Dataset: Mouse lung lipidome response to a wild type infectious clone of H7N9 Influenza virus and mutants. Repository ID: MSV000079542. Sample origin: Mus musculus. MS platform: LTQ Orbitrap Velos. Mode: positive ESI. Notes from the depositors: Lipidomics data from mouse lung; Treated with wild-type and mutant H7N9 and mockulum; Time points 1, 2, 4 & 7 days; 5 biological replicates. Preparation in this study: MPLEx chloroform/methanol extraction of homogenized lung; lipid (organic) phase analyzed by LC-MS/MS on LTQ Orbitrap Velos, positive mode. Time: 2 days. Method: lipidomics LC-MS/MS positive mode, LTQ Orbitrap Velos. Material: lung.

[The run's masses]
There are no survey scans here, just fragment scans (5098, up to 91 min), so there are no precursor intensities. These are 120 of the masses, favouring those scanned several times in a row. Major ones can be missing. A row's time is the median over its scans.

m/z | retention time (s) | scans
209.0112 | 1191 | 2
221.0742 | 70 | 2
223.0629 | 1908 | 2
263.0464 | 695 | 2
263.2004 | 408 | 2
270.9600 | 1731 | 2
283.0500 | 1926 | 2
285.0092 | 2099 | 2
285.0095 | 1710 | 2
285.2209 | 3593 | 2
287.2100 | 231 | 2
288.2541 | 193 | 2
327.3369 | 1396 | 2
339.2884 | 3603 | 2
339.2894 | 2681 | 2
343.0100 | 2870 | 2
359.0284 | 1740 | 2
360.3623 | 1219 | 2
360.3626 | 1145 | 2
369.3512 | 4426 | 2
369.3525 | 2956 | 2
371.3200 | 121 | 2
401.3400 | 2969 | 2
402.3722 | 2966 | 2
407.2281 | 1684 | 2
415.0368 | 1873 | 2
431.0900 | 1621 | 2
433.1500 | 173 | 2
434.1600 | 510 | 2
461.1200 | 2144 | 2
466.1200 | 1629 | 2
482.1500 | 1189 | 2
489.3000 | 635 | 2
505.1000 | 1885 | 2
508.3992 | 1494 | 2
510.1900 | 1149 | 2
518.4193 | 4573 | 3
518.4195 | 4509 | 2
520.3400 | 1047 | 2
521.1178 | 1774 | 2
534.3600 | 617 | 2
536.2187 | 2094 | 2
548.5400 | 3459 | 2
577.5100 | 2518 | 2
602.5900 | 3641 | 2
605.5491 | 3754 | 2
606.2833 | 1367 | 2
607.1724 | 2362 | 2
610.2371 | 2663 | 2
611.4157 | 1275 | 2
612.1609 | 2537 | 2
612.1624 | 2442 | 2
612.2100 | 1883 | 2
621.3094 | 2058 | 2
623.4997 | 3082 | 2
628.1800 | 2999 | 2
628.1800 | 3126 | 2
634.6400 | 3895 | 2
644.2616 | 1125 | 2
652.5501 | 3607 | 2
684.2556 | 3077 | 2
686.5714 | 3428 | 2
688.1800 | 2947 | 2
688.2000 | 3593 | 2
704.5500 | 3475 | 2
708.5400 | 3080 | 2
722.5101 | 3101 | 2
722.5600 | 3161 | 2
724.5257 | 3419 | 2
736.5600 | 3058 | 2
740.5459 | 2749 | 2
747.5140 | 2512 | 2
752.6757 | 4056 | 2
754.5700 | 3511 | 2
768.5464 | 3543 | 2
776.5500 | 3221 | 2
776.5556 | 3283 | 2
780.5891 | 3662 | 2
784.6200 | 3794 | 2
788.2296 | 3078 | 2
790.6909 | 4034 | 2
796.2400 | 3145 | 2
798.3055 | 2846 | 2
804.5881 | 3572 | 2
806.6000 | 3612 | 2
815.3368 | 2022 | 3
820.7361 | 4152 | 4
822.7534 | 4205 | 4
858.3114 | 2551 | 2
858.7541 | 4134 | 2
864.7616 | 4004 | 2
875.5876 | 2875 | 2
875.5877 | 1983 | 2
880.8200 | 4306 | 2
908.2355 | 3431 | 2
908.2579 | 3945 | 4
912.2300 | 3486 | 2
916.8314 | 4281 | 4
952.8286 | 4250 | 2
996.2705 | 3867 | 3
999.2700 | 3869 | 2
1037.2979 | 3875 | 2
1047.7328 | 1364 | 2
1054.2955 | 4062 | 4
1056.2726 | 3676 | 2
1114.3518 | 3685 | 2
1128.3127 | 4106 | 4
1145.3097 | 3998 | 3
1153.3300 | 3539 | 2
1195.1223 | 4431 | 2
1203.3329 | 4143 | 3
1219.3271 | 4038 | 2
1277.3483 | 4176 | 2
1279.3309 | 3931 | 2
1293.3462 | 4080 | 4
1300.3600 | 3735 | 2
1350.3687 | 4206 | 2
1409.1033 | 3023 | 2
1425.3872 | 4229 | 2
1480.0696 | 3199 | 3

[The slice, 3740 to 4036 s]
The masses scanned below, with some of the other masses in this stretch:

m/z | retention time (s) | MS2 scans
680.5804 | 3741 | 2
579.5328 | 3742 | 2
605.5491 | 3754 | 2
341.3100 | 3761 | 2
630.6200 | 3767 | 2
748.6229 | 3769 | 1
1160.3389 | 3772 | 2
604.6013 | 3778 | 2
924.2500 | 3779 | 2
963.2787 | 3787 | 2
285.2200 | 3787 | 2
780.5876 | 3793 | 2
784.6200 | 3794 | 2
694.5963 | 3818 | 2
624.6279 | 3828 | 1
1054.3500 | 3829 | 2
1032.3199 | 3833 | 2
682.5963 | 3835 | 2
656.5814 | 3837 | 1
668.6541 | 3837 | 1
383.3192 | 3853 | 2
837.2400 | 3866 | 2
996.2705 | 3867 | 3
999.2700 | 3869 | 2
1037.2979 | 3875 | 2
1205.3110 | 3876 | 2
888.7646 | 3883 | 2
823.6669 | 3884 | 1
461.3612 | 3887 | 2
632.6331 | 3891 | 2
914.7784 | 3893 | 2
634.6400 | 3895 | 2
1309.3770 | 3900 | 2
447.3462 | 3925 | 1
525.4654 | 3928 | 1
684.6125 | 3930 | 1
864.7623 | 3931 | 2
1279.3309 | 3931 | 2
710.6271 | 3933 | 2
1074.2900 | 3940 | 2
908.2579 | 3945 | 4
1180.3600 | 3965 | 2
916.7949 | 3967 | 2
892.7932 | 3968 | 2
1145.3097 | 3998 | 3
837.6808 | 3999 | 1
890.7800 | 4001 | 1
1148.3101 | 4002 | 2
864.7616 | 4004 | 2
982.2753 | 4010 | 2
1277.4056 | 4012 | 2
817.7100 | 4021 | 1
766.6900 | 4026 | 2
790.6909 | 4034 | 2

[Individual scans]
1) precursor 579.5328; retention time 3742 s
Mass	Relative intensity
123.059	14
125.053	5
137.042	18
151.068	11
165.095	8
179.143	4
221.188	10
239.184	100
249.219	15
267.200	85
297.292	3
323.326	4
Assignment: The ion is C37H71O4+. This scan alone may not settle the call.

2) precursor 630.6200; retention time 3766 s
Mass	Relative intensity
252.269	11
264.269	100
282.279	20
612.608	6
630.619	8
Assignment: ceramide; Cer 18:1;O2/24:1; C42H81NO3; [M+H-H2O]+. Double-bond positions are not determined.
Assigned peaks:
  m/z 630.619 precursor
  m/z 612.608 C42H78NO+ loss of H2O
  m/z 282.279 C18H36NO+
  m/z 264.269 C18H34N+
  m/z 252.269 C17H34N+

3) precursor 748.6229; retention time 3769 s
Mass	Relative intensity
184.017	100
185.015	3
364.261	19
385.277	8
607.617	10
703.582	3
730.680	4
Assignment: Tentative composition C42H87NO7P+. This scan alone may not settle the call.

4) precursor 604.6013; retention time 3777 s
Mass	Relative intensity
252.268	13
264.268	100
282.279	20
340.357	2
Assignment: The fragments point to ceramide: Cer 18:1;O2/22:0, C40H79NO3, [M+H-H2O]+. Double-bond positions are not determined.
Assigned peaks:
  m/z 282.279 C18H36NO+
  m/z 264.268 C18H34N+
  m/z 252.268 C17H34N+

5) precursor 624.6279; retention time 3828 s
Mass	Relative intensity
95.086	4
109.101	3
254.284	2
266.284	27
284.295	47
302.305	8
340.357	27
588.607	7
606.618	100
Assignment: Ion C40H82NO3+, likely [M+H]+ of C40H81NO3; structure open. Likely class: Sphingolipids.
Assigned peaks:
  m/z 606.618 C40H80NO2+ loss of H2O
  m/z 588.607 C40H78NO+ loss of 2 H2O
  m/z 340.357 C22H46NO+
  m/z 302.305 C18H40NO2+
  m/z 284.295 C18H38NO+
  m/z 266.284 C18H36N+
  m/z 95.086 C7H11+

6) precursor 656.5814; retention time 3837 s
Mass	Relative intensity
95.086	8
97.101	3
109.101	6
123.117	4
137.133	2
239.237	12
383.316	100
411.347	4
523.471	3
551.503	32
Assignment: Level 3: TG 36:0 | C39H74O6 | [M+NH4]+.
Assigned peaks:
  m/z 551.503 C35H67O4+ loss of C4H11NO2
  m/z 383.316 C23H43O4+
  m/z 239.237 C16H31O+
  m/z 109.101 C8H13+
  m/z 95.086 C7H11+

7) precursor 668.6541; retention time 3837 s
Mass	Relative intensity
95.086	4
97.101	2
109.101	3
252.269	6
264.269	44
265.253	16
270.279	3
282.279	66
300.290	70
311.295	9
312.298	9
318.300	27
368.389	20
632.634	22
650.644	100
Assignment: Ion C42H86NO4+, likely [M+H]+ of C42H85NO4; structure open.
Assigned peaks:
  m/z 650.644 C42H84NO3+ loss of H2O
  m/z 632.634 C42H82NO2+ loss of 2 H2O
  m/z 368.389 C24H50NO+
  m/z 318.300 C18H40NO3+
  m/z 311.295 C20H39O2+
  m/z 300.290 C18H38NO2+
  m/z 282.279 C18H36NO+
  m/z 265.253 C18H33O+
  m/z 264.269 C18H34N+
  m/z 252.269 C17H34N+
  m/z 95.086 C7H11+

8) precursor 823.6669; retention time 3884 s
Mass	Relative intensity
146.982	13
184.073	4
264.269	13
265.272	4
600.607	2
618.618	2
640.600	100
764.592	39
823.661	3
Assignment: Ion C46H93N2NaO6P+, likely [M+Na]+ of C46H93N2O6P; structure open.
Assigned peaks:
  m/z 823.661 precursor
  m/z 764.592 C43H84NNaO6P+ loss of C3H9N
  m/z 264.269 C18H34N+
  m/z 146.982 C2H5NaO4P+

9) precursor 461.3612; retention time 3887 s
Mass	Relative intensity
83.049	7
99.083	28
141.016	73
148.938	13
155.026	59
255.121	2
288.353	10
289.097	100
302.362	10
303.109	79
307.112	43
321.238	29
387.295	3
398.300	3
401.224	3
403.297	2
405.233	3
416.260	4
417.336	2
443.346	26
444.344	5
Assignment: The ion is C29H49O4+. This scan alone may not settle the call. Much of the strong signal is not assigned to this ion.

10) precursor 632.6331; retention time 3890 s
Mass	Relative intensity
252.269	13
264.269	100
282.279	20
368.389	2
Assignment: The fragments point to ceramide: Cer 18:1;O2/24:0, C42H83NO3, [M+H-H2O]+.
Assigned peaks:
  m/z 282.279 C18H36NO+
  m/z 264.269 C18H34N+
  m/z 252.269 C17H34N+

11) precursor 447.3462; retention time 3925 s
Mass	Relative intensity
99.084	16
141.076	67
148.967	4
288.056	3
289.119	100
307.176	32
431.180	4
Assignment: Tentative composition C28H47O4+. This scan alone may not settle the call. Much of the strong signal is not assigned to this ion.

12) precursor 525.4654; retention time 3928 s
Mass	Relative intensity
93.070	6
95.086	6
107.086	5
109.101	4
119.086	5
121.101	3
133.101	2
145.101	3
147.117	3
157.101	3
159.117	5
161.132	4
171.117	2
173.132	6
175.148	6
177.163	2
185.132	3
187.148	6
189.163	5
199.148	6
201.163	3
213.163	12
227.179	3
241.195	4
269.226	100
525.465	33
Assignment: The ion is C36H61O2+.
Assigned peaks:
  m/z 525.465 precursor
  m/z 269.226 C20H29+
  m/z 213.163 C16H21+
  m/z 199.148 C15H19+
  m/z 189.163 C14H21+
  m/z 187.148 C14H19+
  m/z 175.148 C13H19+
  m/z 173.132 C13H17+
  m/z 159.117 C12H15+
  m/z 119.086 C9H11+
  m/z 109.101 C8H13+
  m/z 107.086 C8H11+
  m/z 95.086 C7H11+
  m/z 93.070 C7H9+

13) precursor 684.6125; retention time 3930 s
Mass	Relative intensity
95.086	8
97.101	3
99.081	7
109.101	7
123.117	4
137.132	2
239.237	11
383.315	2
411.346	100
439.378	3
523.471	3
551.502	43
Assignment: [M+NH4]+ of TG 38:0, C41H78O6 (rule-based lipid annotation).
Assigned peaks:
  m/z 551.502 C35H67O4+ loss of C6H15NO2
  m/z 411.346 C25H47O4+
  m/z 239.237 C16H31O+
  m/z 123.117 C9H15+
  m/z 109.101 C8H13+
  m/z 99.081 C6H11O+
  m/z 95.086 C7H11+

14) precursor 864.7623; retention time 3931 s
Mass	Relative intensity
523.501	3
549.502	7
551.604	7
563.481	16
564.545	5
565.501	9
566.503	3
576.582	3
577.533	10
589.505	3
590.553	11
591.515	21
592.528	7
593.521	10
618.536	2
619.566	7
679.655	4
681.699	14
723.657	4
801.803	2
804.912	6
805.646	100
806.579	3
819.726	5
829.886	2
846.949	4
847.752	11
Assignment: Tentative composition C53H102NO7+. This ion alone may not settle the call. Much of the strong signal is not assigned to this ion.

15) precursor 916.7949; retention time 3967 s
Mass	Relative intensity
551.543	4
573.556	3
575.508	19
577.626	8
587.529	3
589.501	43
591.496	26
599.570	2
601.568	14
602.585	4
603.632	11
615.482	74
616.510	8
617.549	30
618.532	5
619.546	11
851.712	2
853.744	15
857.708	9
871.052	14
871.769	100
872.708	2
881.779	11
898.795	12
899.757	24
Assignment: The ion is C57H106NO7+. This scan alone may not settle the call.

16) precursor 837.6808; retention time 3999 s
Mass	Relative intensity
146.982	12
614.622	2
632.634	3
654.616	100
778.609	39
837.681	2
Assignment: Probably SM 42:1;O2, C47H95N2O6P, as [M+Na]+.
Assigned peaks:
  m/z 837.681 precursor
  m/z 778.609 C44H86NNaO6P+ loss of C3H9N
  m/z 146.982 C2H5NaO4P+

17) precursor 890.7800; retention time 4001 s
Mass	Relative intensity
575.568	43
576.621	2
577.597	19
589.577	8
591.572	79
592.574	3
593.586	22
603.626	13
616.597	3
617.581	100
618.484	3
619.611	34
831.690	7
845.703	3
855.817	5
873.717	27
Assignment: The ion is C55H104NO7+. This scan alone may not settle the call.

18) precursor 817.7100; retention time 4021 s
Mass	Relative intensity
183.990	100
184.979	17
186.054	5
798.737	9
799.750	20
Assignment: Tentative composition C47H98N2O6P+. This scan alone may not settle the call.

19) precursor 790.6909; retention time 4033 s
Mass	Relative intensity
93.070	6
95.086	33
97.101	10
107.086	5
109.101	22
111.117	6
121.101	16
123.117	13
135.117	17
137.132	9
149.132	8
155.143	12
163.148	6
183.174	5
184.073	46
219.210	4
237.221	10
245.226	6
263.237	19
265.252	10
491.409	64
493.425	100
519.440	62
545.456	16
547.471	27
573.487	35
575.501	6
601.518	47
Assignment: [M+NH4]+ of TG 46:3, C49H88O6 (rule-based lipid annotation).
Assigned peaks:
  m/z 601.518 C39H69O4+ loss of C10H23NO2
  m/z 575.501 C37H67O4+
  m/z 573.487 C37H65O4+
  m/z 547.471 C35H63O4+
  m/z 545.456 C35H61O4+
  m/z 519.440 C33H59O4+
  m/z 493.425 C31H57O4+
  m/z 491.409 C31H55O4+
  m/z 265.252 C18H33O+
  m/z 263.237 C18H31O+
  m/z 245.226 C18H29+
  m/z 237.221 C16H29O+
  m/z 219.210 C16H27+
  m/z 183.174 C12H23O+
  m/z 163.148 C12H19+
  m/z 155.143 C10H19O+
  m/z 149.132 C11H17+
  m/z 137.132 C10H17+
  m/z 135.117 C10H15+
  m/z 123.117 C9H15+
  m/z 121.101 C9H13+
  m/z 111.117 C8H15+
  m/z 109.101 C8H13+
  m/z 107.086 C8H11+
  m/z 97.101 C7H13+
  m/z 95.086 C7H11+
  m/z 93.070 C7H9+

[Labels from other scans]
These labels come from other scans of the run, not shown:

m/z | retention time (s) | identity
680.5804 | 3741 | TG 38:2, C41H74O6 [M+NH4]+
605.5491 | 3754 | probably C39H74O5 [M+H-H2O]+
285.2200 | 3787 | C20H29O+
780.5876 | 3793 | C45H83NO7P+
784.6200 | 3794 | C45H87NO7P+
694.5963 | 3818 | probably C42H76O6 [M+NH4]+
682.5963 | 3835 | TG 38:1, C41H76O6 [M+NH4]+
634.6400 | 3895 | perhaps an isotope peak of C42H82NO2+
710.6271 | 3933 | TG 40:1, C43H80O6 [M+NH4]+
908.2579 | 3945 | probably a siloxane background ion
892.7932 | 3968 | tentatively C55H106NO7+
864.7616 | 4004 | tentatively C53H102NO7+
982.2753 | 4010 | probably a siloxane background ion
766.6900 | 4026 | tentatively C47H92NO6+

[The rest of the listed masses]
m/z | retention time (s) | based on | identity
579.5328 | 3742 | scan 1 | probably C37H71O4+
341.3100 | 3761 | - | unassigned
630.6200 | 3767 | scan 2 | Cer 18:1;O2/24:1, C42H81NO3 [M+H-H2O]+
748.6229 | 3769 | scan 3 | tentatively C42H87NO7P+
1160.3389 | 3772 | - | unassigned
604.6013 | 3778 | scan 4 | Cer 18:1;O2/22:0, C40H79NO3 [M+H-H2O]+
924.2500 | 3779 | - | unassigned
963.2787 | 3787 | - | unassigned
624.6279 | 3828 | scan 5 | probably C40H81NO3 [M+H]+
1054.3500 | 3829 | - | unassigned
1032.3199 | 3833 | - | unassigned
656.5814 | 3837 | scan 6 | TG 36:0, C39H74O6 [M+NH4]+
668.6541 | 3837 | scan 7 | probably C42H85NO4 [M+H]+
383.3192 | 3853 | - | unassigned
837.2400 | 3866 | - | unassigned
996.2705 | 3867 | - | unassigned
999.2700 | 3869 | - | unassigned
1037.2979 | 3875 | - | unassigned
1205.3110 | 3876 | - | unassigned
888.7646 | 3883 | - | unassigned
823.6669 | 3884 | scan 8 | probably C46H93N2O6P [M+Na]+
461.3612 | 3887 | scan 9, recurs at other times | probably C29H49O4+ (the spectrum may be mixed) (perhaps background, or a peak's tail)
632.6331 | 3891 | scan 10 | Cer 18:1;O2/24:0, C42H83NO3 [M+H-H2O]+
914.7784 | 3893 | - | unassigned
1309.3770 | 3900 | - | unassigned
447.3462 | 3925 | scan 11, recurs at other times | tentatively C28H47O4+ (the spectrum may be mixed) (perhaps background, or a peak's tail)
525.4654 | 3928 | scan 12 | C36H61O2+
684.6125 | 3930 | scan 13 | TG 38:0, C41H78O6 [M+NH4]+
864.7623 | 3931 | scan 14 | tentatively C53H102NO7+ (the spectrum may be mixed)
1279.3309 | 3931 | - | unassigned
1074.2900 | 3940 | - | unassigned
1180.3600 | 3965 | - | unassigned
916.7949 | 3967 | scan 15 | probably C57H106NO7+
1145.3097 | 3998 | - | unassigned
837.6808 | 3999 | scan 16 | likely SM 42:1;O2, C47H95N2O6P [M+Na]+
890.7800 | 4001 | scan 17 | probably C55H104NO7+
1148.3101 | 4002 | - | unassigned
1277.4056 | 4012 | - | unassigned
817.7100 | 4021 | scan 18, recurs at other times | tentatively C47H98N2O6P+ (perhaps background, or a peak's tail)
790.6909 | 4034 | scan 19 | TG 46:3, C49H88O6 [M+NH4]+